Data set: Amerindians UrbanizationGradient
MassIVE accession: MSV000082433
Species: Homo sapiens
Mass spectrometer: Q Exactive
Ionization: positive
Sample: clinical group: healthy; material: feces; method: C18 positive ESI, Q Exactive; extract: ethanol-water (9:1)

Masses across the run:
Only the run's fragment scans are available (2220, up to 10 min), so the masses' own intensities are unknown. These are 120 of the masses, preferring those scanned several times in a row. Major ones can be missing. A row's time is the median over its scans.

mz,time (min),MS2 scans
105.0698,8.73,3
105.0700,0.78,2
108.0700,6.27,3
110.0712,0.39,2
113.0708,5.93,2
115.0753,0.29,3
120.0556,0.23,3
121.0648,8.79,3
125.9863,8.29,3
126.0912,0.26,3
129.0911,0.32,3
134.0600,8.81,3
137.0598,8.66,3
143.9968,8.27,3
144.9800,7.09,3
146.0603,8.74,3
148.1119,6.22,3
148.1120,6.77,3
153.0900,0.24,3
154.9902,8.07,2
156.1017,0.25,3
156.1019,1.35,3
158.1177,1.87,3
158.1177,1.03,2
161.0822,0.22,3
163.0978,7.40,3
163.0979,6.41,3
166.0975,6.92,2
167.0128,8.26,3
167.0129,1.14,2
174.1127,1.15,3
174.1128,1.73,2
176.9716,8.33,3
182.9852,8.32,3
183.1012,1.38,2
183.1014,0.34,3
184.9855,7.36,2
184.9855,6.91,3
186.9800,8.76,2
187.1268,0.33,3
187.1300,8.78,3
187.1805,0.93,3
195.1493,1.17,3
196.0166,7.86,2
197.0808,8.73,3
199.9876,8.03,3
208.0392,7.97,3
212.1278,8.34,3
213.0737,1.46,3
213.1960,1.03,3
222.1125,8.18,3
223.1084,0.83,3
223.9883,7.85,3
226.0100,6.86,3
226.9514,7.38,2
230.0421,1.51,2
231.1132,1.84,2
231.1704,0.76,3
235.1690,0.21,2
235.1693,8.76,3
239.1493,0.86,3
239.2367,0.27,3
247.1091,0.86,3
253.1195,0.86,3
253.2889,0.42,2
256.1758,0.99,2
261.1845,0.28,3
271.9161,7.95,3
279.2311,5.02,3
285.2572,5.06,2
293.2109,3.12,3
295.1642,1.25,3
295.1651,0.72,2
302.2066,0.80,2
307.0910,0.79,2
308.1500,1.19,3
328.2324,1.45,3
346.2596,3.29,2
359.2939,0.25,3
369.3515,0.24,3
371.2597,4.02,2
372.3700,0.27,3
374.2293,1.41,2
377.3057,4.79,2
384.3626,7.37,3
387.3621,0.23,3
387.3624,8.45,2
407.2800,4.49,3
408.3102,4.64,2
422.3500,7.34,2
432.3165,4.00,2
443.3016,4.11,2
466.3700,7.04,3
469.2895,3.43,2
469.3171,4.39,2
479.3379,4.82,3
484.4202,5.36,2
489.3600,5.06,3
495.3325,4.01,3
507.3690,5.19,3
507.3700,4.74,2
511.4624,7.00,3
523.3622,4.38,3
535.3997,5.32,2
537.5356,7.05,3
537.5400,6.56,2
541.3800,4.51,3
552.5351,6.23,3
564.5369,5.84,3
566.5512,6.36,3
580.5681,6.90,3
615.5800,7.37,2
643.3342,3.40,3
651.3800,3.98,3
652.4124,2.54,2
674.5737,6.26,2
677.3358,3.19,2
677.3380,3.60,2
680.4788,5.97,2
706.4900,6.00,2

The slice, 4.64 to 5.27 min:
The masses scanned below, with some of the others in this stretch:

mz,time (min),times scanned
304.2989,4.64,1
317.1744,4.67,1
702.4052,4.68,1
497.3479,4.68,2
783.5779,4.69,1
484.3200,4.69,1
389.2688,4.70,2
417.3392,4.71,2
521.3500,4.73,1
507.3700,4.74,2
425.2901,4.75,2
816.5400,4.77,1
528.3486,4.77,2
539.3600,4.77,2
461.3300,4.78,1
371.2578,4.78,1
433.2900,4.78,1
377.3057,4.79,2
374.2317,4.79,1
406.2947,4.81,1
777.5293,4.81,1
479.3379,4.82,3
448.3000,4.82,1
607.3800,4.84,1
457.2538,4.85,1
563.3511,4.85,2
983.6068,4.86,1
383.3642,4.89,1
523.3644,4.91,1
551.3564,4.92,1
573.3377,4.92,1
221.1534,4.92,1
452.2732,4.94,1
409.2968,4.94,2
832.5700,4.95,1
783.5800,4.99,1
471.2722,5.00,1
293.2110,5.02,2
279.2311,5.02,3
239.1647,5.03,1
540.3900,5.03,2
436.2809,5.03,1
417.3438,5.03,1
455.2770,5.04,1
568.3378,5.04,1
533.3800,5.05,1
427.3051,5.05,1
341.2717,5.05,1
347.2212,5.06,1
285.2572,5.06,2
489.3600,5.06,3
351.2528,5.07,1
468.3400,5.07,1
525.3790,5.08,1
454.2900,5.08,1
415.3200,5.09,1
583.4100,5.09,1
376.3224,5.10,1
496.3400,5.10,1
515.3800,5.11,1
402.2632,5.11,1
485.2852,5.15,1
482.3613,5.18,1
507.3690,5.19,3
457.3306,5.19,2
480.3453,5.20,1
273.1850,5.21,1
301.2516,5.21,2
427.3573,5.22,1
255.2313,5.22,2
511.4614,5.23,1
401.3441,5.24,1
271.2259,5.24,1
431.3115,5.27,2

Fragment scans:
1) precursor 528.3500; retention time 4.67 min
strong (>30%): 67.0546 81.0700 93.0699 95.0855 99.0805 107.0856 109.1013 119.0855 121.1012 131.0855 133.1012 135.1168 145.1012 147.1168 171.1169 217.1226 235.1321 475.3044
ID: Likely formula C28H46O8 ([M+NH4]+, ion C28H50NO8+). Confidence 0.89.
Peaks:
m/z 67.0546 C5H7+
m/z 81.0700 C6H9+
m/z 93.0699 C7H9+
m/z 95.0855 C7H11+
m/z 99.0805 C6H11O+
m/z 107.0856 C8H11+
m/z 109.1013 C8H13+
m/z 119.0855 C9H11+
m/z 131.0855 C10H11+
m/z 133.1012 C10H13+
m/z 135.1168 C10H15+
m/z 145.1012 C11H13+
m/z 147.1168 C11H15+
m/z 171.1169 C13H15+
m/z 217.1226 C14H17O2+
m/z 235.1321 C14H19O3+
m/z 475.3044 C28H43O6+ loss of 2 H2O + NH3

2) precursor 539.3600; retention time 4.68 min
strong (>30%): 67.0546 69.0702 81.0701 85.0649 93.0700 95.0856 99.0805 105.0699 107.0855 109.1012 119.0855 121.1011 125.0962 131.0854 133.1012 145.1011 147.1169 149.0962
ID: Best ion formula, uncertain: C30H51O8+. Another ion of the same compound would help confirm this. Confidence 0.65.
Peaks:
m/z 67.0546 C5H7+
m/z 69.0702 C5H9+
m/z 81.0701 C6H9+
m/z 85.0649 C5H9O+
m/z 93.0700 C7H9+
m/z 95.0856 C7H11+
m/z 99.0805 C6H11O+
m/z 105.0699 C8H9+
m/z 107.0855 C8H11+
m/z 109.1012 C8H13+
m/z 119.0855 C9H11+
m/z 125.0962 C8H13O+
m/z 131.0854 C10H11+
m/z 133.1012 C10H13+
m/z 145.1011 C11H13+
m/z 147.1169 C11H15+
m/z 149.0962 C10H13O+

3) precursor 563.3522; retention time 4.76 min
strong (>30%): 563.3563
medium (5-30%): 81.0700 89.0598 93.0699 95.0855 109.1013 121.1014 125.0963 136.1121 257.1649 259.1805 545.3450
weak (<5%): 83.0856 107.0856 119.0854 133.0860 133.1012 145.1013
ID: Fragments with one fitting formula: 145.1013 C11H13+, 136.1121 C9H14N+, 133.1012 C10H13+, 119.0854 C9H11+, 109.1013 C8H13+, 107.0856 C8H11+, 95.0855 C7H11+, 93.0699 C7H9+, 89.0598 C4H9O2+, 83.0856 C6H11+, 81.0700 C6H9+. Tentative formulas, best first: C27H51N2O10+ 0.38.

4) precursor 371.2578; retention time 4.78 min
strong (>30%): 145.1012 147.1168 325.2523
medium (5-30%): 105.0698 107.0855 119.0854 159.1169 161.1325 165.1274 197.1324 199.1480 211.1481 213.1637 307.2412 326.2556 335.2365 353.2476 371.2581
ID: Composition C24H35O3+; not identified further. Confidence 1.00.
Peaks:
m/z 105.0698 C8H9+
m/z 107.0855 C8H11+
m/z 119.0854 C9H11+
m/z 145.1012 C11H13+
m/z 147.1168 C11H15+
m/z 159.1169 C12H15+
m/z 161.1325 C12H17+
m/z 165.1274 C11H17O+
m/z 197.1324 C15H17+ loss of C9H18O3
m/z 199.1480 C15H19+ loss of C9H16O3
m/z 211.1481 C16H19+ loss of C8H16O3
m/z 213.1637 C16H21+ loss of C8H14O3
m/z 307.2412 C23H31+ loss of CH2O2 + H2O
m/z 325.2523 C23H33O+ loss of CH2O2
m/z 335.2365 C24H31O+ loss of 2 H2O
m/z 353.2476 C24H33O2+ loss of H2O
m/z 371.2581 precursor

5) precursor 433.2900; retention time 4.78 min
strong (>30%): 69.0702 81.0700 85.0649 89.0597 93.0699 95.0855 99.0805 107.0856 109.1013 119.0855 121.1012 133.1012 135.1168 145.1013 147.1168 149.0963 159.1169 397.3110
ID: The ion is best explained as C24H42NaO5+.
Peaks:
m/z 69.0702 C5H9+
m/z 81.0700 C6H9+
m/z 85.0649 C5H9O+
m/z 93.0699 C7H9+
m/z 95.0855 C7H11+
m/z 99.0805 C6H11O+
m/z 107.0856 C8H11+
m/z 109.1013 C8H13+
m/z 119.0855 C9H11+
m/z 133.1012 C10H13+
m/z 135.1168 C10H15+
m/z 145.1013 C11H13+
m/z 147.1168 C11H15+
m/z 149.0963 C10H13O+
m/z 159.1169 C12H15+

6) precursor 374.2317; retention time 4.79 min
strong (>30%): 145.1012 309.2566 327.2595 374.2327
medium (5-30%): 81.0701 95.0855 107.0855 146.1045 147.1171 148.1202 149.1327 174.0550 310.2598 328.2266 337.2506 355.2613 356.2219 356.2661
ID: Best ion formula, uncertain: C22H32NO4+. Confidence 0.79.
Peaks:
m/z 81.0701 C6H9+
m/z 95.0855 C7H11+
m/z 107.0855 C8H11+
m/z 145.1012 C11H13+
m/z 147.1171 C11H15+
m/z 149.1327 C11H17+
m/z 174.0550 C10H8NO2+
m/z 328.2266 C21H30NO2+ loss of CH2O2
m/z 356.2219 C22H30NO3+ loss of H2O
m/z 374.2327 precursor

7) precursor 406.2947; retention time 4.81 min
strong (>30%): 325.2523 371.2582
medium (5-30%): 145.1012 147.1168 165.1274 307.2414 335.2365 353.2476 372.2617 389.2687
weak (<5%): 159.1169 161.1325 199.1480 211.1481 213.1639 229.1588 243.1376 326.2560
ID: Composition C24H40NO4+; not identified further. Confidence 1.00.
Peaks:
m/z 145.1012 C11H13+
m/z 147.1168 C11H15+
m/z 161.1325 C12H17+
m/z 165.1274 C11H17O+
m/z 213.1639 C16H21+ loss of C8H19NO4
m/z 307.2414 C23H31+
m/z 325.2523 C23H33O+
m/z 335.2365 C24H31O+
m/z 353.2476 C24H33O2+ loss of 2 H2O + NH3
m/z 371.2582 C24H35O3+ loss of H2O + NH3
m/z 389.2687 C24H37O4+ loss of NH3

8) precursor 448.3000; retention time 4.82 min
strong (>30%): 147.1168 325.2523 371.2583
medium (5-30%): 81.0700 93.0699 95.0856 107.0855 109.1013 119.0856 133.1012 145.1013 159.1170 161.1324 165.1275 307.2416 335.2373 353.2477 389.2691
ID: Fragments with one fitting formula: 161.1324 C12H17+, 159.1170 C12H15+, 147.1168 C11H15+, 145.1013 C11H13+, 133.1012 C10H13+, 119.0856 C9H11+, 109.1013 C8H13+, 107.0855 C8H11+, 95.0856 C7H11+, 93.0699 C7H9+, 81.0700 C6H9+.

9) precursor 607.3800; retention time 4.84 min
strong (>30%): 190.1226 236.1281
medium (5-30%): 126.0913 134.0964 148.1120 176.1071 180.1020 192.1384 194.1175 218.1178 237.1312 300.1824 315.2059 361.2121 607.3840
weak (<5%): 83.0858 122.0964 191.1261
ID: Fragments with one fitting formula: 148.1120 C10H14N+, 134.0964 C9H12N+.

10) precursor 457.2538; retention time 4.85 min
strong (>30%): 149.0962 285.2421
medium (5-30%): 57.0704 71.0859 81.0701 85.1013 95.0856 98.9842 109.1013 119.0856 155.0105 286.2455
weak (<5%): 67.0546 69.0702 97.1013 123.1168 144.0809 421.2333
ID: A weak lead: LPG 14:0, C20H41O9P, [M+H]+. Confidence 0.58.
Peaks:
m/z 57.0704 C4H9+
m/z 69.0702 C5H9+
m/z 71.0859 C5H11+
m/z 81.0701 C6H9+
m/z 85.1013 C6H13+
m/z 95.0856 C7H11+
m/z 98.9842 H4O4P+
m/z 109.1013 C8H13+
m/z 119.0856 C9H11+
m/z 123.1168 C9H15+
m/z 149.0962 C10H13O+
m/z 155.0105 C3H8O5P+
m/z 285.2421 C17H33O3+ loss of C3H9O6P

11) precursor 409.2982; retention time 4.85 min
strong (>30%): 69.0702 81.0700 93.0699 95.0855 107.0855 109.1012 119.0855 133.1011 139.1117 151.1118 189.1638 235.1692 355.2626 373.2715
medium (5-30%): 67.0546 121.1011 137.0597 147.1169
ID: Fragments with one fitting formula: 147.1169 C11H15+, 133.1011 C10H13+, 119.0855 C9H11+, 109.1012 C8H13+, 107.0855 C8H11+, 95.0855 C7H11+, 93.0699 C7H9+, 81.0700 C6H9+, 69.0702 C5H9+, 67.0546 C5H7+. Tentative formulas, best first: C23H42N2O2P+ 0.09.

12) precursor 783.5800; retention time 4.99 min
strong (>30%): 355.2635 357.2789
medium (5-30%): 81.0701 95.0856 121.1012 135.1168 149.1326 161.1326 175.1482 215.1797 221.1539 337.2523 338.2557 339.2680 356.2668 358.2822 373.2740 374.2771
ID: Best ion formula, uncertain: C48H79O8+. Confidence 0.58.
Peaks:
m/z 81.0701 C6H9+
m/z 95.0856 C7H11+
m/z 135.1168 C10H15+
m/z 149.1326 C11H17+
m/z 161.1326 C12H17+
m/z 175.1482 C13H19+
m/z 215.1797 C16H23+
m/z 221.1539 C14H21O2+
m/z 337.2523 C24H33O+
m/z 339.2680 C24H35O+
m/z 355.2635 C24H35O2+
m/z 357.2789 C24H37O2+
m/z 373.2740 C24H37O3+
Chance of each structure for C48H78O8 [M+H]+:
0.08 CC(CCC(=O)O)C1CCC2C3C(O)CC4CC(OC(=O)CCC(C)C5CCC6C7C(O)CC8CC(O)CCC8(C)C7CC(O)C56C)CCC4(C)C3CCC12C
0.03 CC(CCC(=O)OC1CCC2(C)C(C1)CC(O)C1C2CC(O)C2(C)C(C(C)CCC(=O)O)CCC12)C1CCC2C3CCC4CC(O)CCC4(C)C3CC(O)C12C
0.89 not listed

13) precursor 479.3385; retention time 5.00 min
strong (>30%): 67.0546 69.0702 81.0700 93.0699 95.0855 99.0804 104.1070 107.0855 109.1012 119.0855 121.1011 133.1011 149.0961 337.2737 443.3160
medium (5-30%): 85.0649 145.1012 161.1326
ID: Likely formula C28H46O6 ([M+H]+, ion C28H47O6+). Confidence 0.80.
Peaks:
m/z 67.0546 C5H7+
m/z 69.0702 C5H9+
m/z 81.0700 C6H9+
m/z 85.0649 C5H9O+
m/z 93.0699 C7H9+
m/z 95.0855 C7H11+
m/z 99.0804 C6H11O+
m/z 107.0855 C8H11+
m/z 109.1012 C8H13+
m/z 119.0855 C9H11+
m/z 133.1011 C10H13+
m/z 145.1012 C11H13+
m/z 149.0961 C10H13O+
m/z 161.1326 C12H17+
m/z 337.2737 C21H37O3+ loss of C7H10O3
m/z 443.3160 C28H43O4+ loss of 2 H2O

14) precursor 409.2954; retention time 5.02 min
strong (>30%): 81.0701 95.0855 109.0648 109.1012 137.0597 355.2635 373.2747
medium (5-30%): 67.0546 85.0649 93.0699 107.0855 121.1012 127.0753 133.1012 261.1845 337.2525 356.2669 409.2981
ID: Formula only (level 4): ion C24H41O5+; adduct uncertain.
Peaks:
m/z 67.0546 C5H7+
m/z 81.0701 C6H9+
m/z 85.0649 C5H9O+
m/z 93.0699 C7H9+
m/z 95.0855 C7H11+
m/z 107.0855 C8H11+
m/z 109.0648 C7H9O+
m/z 109.1012 C8H13+
m/z 127.0753 C7H11O2+
m/z 133.1012 C10H13+
m/z 137.0597 C8H9O2+
m/z 261.1845 C17H25O2+ loss of C7H16O3
m/z 337.2525 C24H33O+
m/z 355.2635 C24H35O2+ loss of 3 H2O
m/z 373.2747 C24H37O3+ loss of 2 H2O
m/z 409.2981 precursor

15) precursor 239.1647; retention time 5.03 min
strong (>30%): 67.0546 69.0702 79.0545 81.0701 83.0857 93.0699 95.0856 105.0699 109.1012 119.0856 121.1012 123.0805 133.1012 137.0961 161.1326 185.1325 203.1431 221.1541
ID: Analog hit: FA 18:2;O3 | [M+H-2H2O]+ | delta -54.0470 | -C4H6. That gives C14H23O3+. The scaffold is a hypothesis.
Peaks:
m/z 67.0546 C5H7+ loss of C9H16O3
m/z 69.0702 C5H9+ loss of C9H14O3
m/z 79.0545 C6H7+ loss of C8H16O3
m/z 81.0701 C6H9+ loss of C8H14O3
m/z 83.0857 C6H11+ loss of C8H12O3
m/z 93.0699 C7H9+ loss of C7H14O3
m/z 95.0856 C7H11+ loss of C7H12O3
m/z 105.0699 C8H9+ loss of C6H14O3
m/z 109.1012 C8H13+ loss of C6H10O3
m/z 119.0856 C9H11+ loss of C5H12O3
m/z 123.0805 C8H11O+ loss of C6H12O2
m/z 133.1012 C10H13+ loss of C4H10O3
m/z 137.0961 C9H13O+ loss of C5H10O2
m/z 161.1326 C12H17+ loss of C2H6O3
m/z 185.1325 C14H17+ loss of 3 H2O
m/z 203.1431 C14H19O+ loss of 2 H2O
m/z 221.1541 C14H21O2+ loss of H2O

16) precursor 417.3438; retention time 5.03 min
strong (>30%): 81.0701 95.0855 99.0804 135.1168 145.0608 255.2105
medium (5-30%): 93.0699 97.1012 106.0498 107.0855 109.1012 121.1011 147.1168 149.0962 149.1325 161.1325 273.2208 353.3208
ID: Fragments with one fitting formula: 161.1325 C12H17+, 149.1325 C11H17+, 147.1168 C11H15+, 145.0608 C5H9N2O3+, 135.1168 C10H15+, 109.1012 C8H13+, 107.0855 C8H11+, 106.0498 C3H8NO3+, 97.1012 C7H13+, 95.0855 C7H11+, 93.0699 C7H9+, 81.0701 C6H9+.

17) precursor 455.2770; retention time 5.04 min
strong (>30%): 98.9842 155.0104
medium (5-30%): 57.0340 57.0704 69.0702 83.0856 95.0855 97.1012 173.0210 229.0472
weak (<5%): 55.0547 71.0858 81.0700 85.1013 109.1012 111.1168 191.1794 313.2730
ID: Likely formula C21H43O8P ([M+H]+, ion C21H44O8P+). Confidence 0.96.
Peaks:
m/z 57.0340 C3H5O+
m/z 57.0704 C4H9+
m/z 69.0702 C5H9+
m/z 71.0858 C5H11+
m/z 81.0700 C6H9+
m/z 83.0856 C6H11+
m/z 95.0855 C7H11+
m/z 97.1012 C7H13+
m/z 98.9842 H4O4P+
m/z 109.1012 C8H13+
m/z 111.1168 C8H15+
m/z 155.0104 C3H8O5P+
m/z 173.0210 C3H10O6P+
m/z 229.0472 C6H14O7P+
m/z 313.2730 C19H37O3+ loss of C2H7O5P

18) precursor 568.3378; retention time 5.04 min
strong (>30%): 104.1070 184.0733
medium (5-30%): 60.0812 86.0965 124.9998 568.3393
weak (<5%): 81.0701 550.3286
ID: Level 3: LPC 22:6 | C30H50NO7P | [M+H]+.
Peaks:
m/z 60.0812 C3H10N+
m/z 86.0965 C5H12N+
m/z 104.1070 C5H14NO+
m/z 124.9998 C2H6O4P+
m/z 184.0733 C5H15NO4P+
m/z 568.3393 precursor

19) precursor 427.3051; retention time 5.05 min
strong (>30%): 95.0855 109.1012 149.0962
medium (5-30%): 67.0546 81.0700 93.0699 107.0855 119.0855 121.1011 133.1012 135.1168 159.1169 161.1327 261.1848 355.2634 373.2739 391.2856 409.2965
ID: Best ion formula, uncertain: C24H43O6+. Another ion of the same compound would help confirm this. Confidence 0.87.
Peaks:
m/z 67.0546 C5H7+
m/z 81.0700 C6H9+
m/z 93.0699 C7H9+
m/z 95.0855 C7H11+
m/z 107.0855 C8H11+
m/z 109.1012 C8H13+
m/z 119.0855 C9H11+
m/z 133.1012 C10H13+
m/z 135.1168 C10H15+
m/z 149.0962 C10H13O+
m/z 159.1169 C12H15+
m/z 161.1327 C12H17+
m/z 355.2634 C24H35O2+
m/z 373.2739 C24H37O3+ loss of 3 H2O
m/z 391.2856 C24H39O4+ loss of 2 H2O
m/z 409.2965 C24H41O5+ loss of H2O

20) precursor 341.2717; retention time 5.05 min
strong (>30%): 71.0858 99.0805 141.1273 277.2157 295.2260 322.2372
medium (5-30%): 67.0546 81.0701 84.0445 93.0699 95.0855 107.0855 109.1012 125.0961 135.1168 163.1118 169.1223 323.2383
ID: Fragments with one fitting formula: 135.1168 C10H15+, 109.1012 C8H13+, 107.0855 C8H11+, 95.0855 C7H11+, 93.0699 C7H9+, 84.0445 C4H6NO+, 81.0701 C6H9+, 71.0858 C5H11+, 67.0546 C5H7+.

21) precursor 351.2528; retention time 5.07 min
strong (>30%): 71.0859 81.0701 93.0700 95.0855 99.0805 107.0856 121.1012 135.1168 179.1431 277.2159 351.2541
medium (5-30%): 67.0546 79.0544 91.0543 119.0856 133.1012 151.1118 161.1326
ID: Composition C21H35O4+; not identified further. Confidence 1.00.
Peaks:
m/z 67.0546 C5H7+
m/z 71.0859 C5H11+
m/z 79.0544 C6H7+
m/z 81.0701 C6H9+
m/z 91.0543 C7H7+
m/z 93.0700 C7H9+
m/z 95.0855 C7H11+
m/z 99.0805 C6H11O+
m/z 107.0856 C8H11+
m/z 119.0856 C9H11+
m/z 133.1012 C10H13+
m/z 135.1168 C10H15+
m/z 151.1118 C10H15O+
m/z 161.1326 C12H17+ loss of C9H18O4
m/z 179.1431 C12H19O+ loss of C9H16O3
m/z 277.2159 C18H29O2+ loss of C3H6O2
m/z 351.2541 precursor

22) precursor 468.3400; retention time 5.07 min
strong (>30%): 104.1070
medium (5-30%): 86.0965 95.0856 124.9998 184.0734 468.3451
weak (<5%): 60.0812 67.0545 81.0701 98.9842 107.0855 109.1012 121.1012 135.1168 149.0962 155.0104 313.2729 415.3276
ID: Fragments with one fitting formula: 104.1070 C5H14NO+, 95.0856 C7H11+, 86.0965 C5H12N+.

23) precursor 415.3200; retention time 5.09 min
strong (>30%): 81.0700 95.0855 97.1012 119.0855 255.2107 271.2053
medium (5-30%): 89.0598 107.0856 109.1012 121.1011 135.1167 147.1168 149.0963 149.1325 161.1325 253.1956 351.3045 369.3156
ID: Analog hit: 24-oxocholesterol (LMST01010133) | CC(C)C(=O)CCC(C)C1CCC2C3CC=C4CC(O)CCC4(C)C3CCC12C | [M+H-H2O]+ | delta +31.9898 | +O2. Ion formula C27H43O3+. The link is tentative.
Peaks:
m/z 81.0700 C6H9+
m/z 95.0855 C7H11+
m/z 107.0856 C8H11+
m/z 109.1012 C8H13+
m/z 119.0855 C9H11+
m/z 135.1167 C10H15+
m/z 147.1168 C11H15+
m/z 149.1325 C11H17+
m/z 161.1325 C12H17+
m/z 253.1956 C19H25+ loss of C8H18O3
m/z 255.2107 C19H27+ loss of C8H16O3

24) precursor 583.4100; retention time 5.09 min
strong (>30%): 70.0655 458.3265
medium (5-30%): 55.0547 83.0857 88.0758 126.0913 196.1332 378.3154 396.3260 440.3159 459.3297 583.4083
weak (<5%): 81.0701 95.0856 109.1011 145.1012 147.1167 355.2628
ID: Likely formula C35H54N2O5 ([M+H]+, ion C35H55N2O5+). Confidence 0.71.
Peaks:
m/z 55.0547 C4H7+
m/z 70.0655 C4H8N+
m/z 81.0701 C6H9+
m/z 83.0857 C6H11+
m/z 88.0758 C4H10NO+
m/z 95.0856 C7H11+
m/z 126.0913 C7H12NO+
m/z 147.1167 C11H15+
m/z 196.1332 C11H18NO2+
m/z 355.2628 C24H35O2+
m/z 378.3154 C27H40N+
m/z 396.3260 C27H42NO+ loss of C8H13NO4
m/z 440.3159 C28H42NO3+ loss of C7H13NO2
m/z 458.3265 C28H44NO4+ loss of C7H11NO
m/z 583.4083 precursor

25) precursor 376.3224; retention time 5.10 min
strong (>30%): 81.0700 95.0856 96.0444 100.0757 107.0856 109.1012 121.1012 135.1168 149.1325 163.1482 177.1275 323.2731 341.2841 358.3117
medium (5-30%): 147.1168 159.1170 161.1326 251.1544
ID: Composition C24H42NO2+; not identified further. Confidence 1.00.
Peaks:
m/z 81.0700 C6H9+
m/z 95.0856 C7H11+
m/z 96.0444 C5H6NO+
m/z 100.0757 C5H10NO+
m/z 107.0856 C8H11+
m/z 109.1012 C8H13+
m/z 135.1168 C10H15+
m/z 147.1168 C11H15+
m/z 149.1325 C11H17+
m/z 159.1170 C12H15+
m/z 161.1326 C12H17+
m/z 163.1482 C12H19+
m/z 177.1275 C12H17O+ loss of C12H25NO
m/z 323.2731 C24H35+ loss of 2 H2O + NH3
m/z 341.2841 C24H37O+ loss of H2O + NH3
m/z 358.3117 C24H40NO+ loss of H2O

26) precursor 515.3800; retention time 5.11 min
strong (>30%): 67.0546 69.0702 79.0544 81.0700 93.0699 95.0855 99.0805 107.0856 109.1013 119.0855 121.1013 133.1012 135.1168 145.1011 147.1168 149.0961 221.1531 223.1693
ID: Fragments with one fitting formula: 147.1168 C11H15+, 145.1011 C11H13+, 135.1168 C10H15+, 133.1012 C10H13+, 119.0855 C9H11+, 109.1013 C8H13+, 107.0856 C8H11+, 95.0855 C7H11+, 93.0699 C7H9+, 81.0700 C6H9+, 79.0544 C6H7+, 69.0702 C5H9+, 67.0546 C5H7+. Tentative formulas, best first: C26H51N4O6+ 0.38.

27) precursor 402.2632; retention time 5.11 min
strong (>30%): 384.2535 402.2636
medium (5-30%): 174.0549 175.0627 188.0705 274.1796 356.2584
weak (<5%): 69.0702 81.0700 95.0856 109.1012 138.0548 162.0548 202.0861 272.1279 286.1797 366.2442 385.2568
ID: Likely formula C24H35NO4 ([M+H]+, ion C24H36NO4+). Confidence 0.83.
Peaks:
m/z 69.0702 C5H9+
m/z 81.0700 C6H9+
m/z 95.0856 C7H11+
m/z 109.1012 C8H13+
m/z 138.0548 C7H8NO2+
m/z 162.0548 C9H8NO2+
m/z 174.0549 C10H8NO2+
m/z 175.0627 C10H9NO2+•
m/z 188.0705 C11H10NO2+
m/z 202.0861 C12H12NO2+
m/z 272.1279 C16H18NO3+ loss of C8H18O
m/z 274.1796 C17H24NO2+ loss of C7H12O2
m/z 286.1797 C18H24NO2+ loss of C6H12O2
m/z 356.2584 C23H34NO2+ loss of CH2O2
m/z 366.2442 C24H32NO2+ loss of 2 H2O
m/z 384.2535 C24H34NO3+ loss of H2O
m/z 402.2636 precursor

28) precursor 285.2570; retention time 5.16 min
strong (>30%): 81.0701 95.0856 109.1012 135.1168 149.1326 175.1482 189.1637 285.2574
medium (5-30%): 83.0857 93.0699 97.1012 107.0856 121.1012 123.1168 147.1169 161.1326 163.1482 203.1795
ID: Composition C21H33+; not identified further. Confidence 1.00.
Peaks:
m/z 81.0701 C6H9+
m/z 83.0857 C6H11+
m/z 93.0699 C7H9+ loss of C14H24
m/z 95.0856 C7H11+ loss of C14H22
m/z 97.1012 C7H13+ loss of C14H20
m/z 107.0856 C8H11+ loss of C13H22
m/z 109.1012 C8H13+ loss of C13H20
m/z 123.1168 C9H15+ loss of C12H18
m/z 135.1168 C10H15+ loss of C11H18
m/z 147.1169 C11H15+ loss of C10H18
m/z 149.1326 C11H17+ loss of C10H16
m/z 161.1326 C12H17+ loss of C9H16
m/z 163.1482 C12H19+ loss of C9H14
m/z 175.1482 C13H19+ loss of C8H14
m/z 189.1637 C14H21+ loss of C7H12
m/z 203.1795 C15H23+ loss of C6H10
m/z 285.2574 precursor

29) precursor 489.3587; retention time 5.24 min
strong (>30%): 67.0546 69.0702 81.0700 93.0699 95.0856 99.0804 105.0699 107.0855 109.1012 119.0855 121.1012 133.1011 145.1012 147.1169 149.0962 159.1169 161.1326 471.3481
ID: Composition C30H49O5+; not identified further. Confidence 0.99.
Peaks:
m/z 67.0546 C5H7+
m/z 69.0702 C5H9+
m/z 81.0700 C6H9+
m/z 93.0699 C7H9+
m/z 95.0856 C7H11+
m/z 99.0804 C6H11O+
m/z 105.0699 C8H9+
m/z 107.0855 C8H11+
m/z 109.1012 C8H13+
m/z 119.0855 C9H11+
m/z 133.1011 C10H13+
m/z 145.1012 C11H13+
m/z 147.1169 C11H15+
m/z 149.0962 C10H13O+
m/z 159.1169 C12H15+
m/z 161.1326 C12H17+
m/z 471.3481 C30H47O4+ loss of H2O

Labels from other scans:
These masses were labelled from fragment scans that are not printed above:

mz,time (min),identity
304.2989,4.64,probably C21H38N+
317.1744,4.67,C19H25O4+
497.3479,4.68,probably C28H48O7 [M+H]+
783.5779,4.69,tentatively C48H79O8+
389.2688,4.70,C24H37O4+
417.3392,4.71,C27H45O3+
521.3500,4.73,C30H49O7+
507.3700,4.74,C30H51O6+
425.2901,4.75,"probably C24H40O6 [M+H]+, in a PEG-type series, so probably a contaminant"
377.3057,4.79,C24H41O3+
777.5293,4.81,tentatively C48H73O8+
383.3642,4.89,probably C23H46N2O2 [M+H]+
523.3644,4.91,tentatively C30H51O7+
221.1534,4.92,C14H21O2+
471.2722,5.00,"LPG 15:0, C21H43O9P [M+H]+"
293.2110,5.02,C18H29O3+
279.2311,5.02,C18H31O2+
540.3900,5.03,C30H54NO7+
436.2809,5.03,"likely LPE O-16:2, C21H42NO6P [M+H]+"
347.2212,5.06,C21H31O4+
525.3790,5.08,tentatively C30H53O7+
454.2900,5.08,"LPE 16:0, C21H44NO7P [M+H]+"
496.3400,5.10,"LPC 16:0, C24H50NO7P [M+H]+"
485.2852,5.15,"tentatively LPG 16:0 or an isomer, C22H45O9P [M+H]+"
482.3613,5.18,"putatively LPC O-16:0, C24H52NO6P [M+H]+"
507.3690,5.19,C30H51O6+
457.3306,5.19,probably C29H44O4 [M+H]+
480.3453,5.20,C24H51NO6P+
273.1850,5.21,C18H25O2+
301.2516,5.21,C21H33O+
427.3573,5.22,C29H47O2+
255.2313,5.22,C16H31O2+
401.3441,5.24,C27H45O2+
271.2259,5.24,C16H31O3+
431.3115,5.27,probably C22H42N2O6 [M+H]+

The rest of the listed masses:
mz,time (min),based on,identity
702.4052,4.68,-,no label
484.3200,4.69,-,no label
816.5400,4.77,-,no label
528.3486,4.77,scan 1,probably C28H46O8 [M+NH4]+
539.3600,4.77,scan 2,tentatively C30H51O8+
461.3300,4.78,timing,probably [M+H-H2O]+ of the molecule that gives 479.3379 (C28H46O6)
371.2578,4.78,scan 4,C24H35O3+
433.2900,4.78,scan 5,C24H42NaO5+
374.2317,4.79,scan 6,tentatively C22H32NO4+
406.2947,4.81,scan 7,C24H40NO4+
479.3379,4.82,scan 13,probably C28H46O6 [M+H]+
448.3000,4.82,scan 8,no label
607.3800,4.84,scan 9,no label
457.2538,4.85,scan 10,"tentatively LPG 14:0, C20H41O9P [M+H]+"
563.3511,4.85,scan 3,no label
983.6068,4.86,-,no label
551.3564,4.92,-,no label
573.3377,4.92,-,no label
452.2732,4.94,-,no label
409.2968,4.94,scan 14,C24H41O5+
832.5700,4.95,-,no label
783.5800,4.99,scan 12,tentatively C48H79O8+
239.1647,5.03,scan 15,C14H23O3+
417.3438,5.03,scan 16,no label
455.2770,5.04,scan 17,probably C21H43O8P [M+H]+
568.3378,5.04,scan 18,"LPC 22:6, C30H50NO7P [M+H]+"
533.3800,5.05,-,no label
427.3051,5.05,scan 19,tentatively C24H43O6+
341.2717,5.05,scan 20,no label
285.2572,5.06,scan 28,C21H33+
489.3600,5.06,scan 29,C30H49O5+
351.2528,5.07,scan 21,C21H35O4+
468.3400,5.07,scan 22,no label
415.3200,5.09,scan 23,C27H43O3+
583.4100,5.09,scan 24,probably C35H54N2O5 [M+H]+
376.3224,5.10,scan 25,C24H42NO2+
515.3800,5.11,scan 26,no label
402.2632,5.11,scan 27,probably C24H35NO4 [M+H]+
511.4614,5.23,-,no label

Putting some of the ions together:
- At 4.82 min, 2 masses probably come from one molecule, C28H46O6: 479.3379 [M+H]+ and 461.3300 [M+H-H2O]+.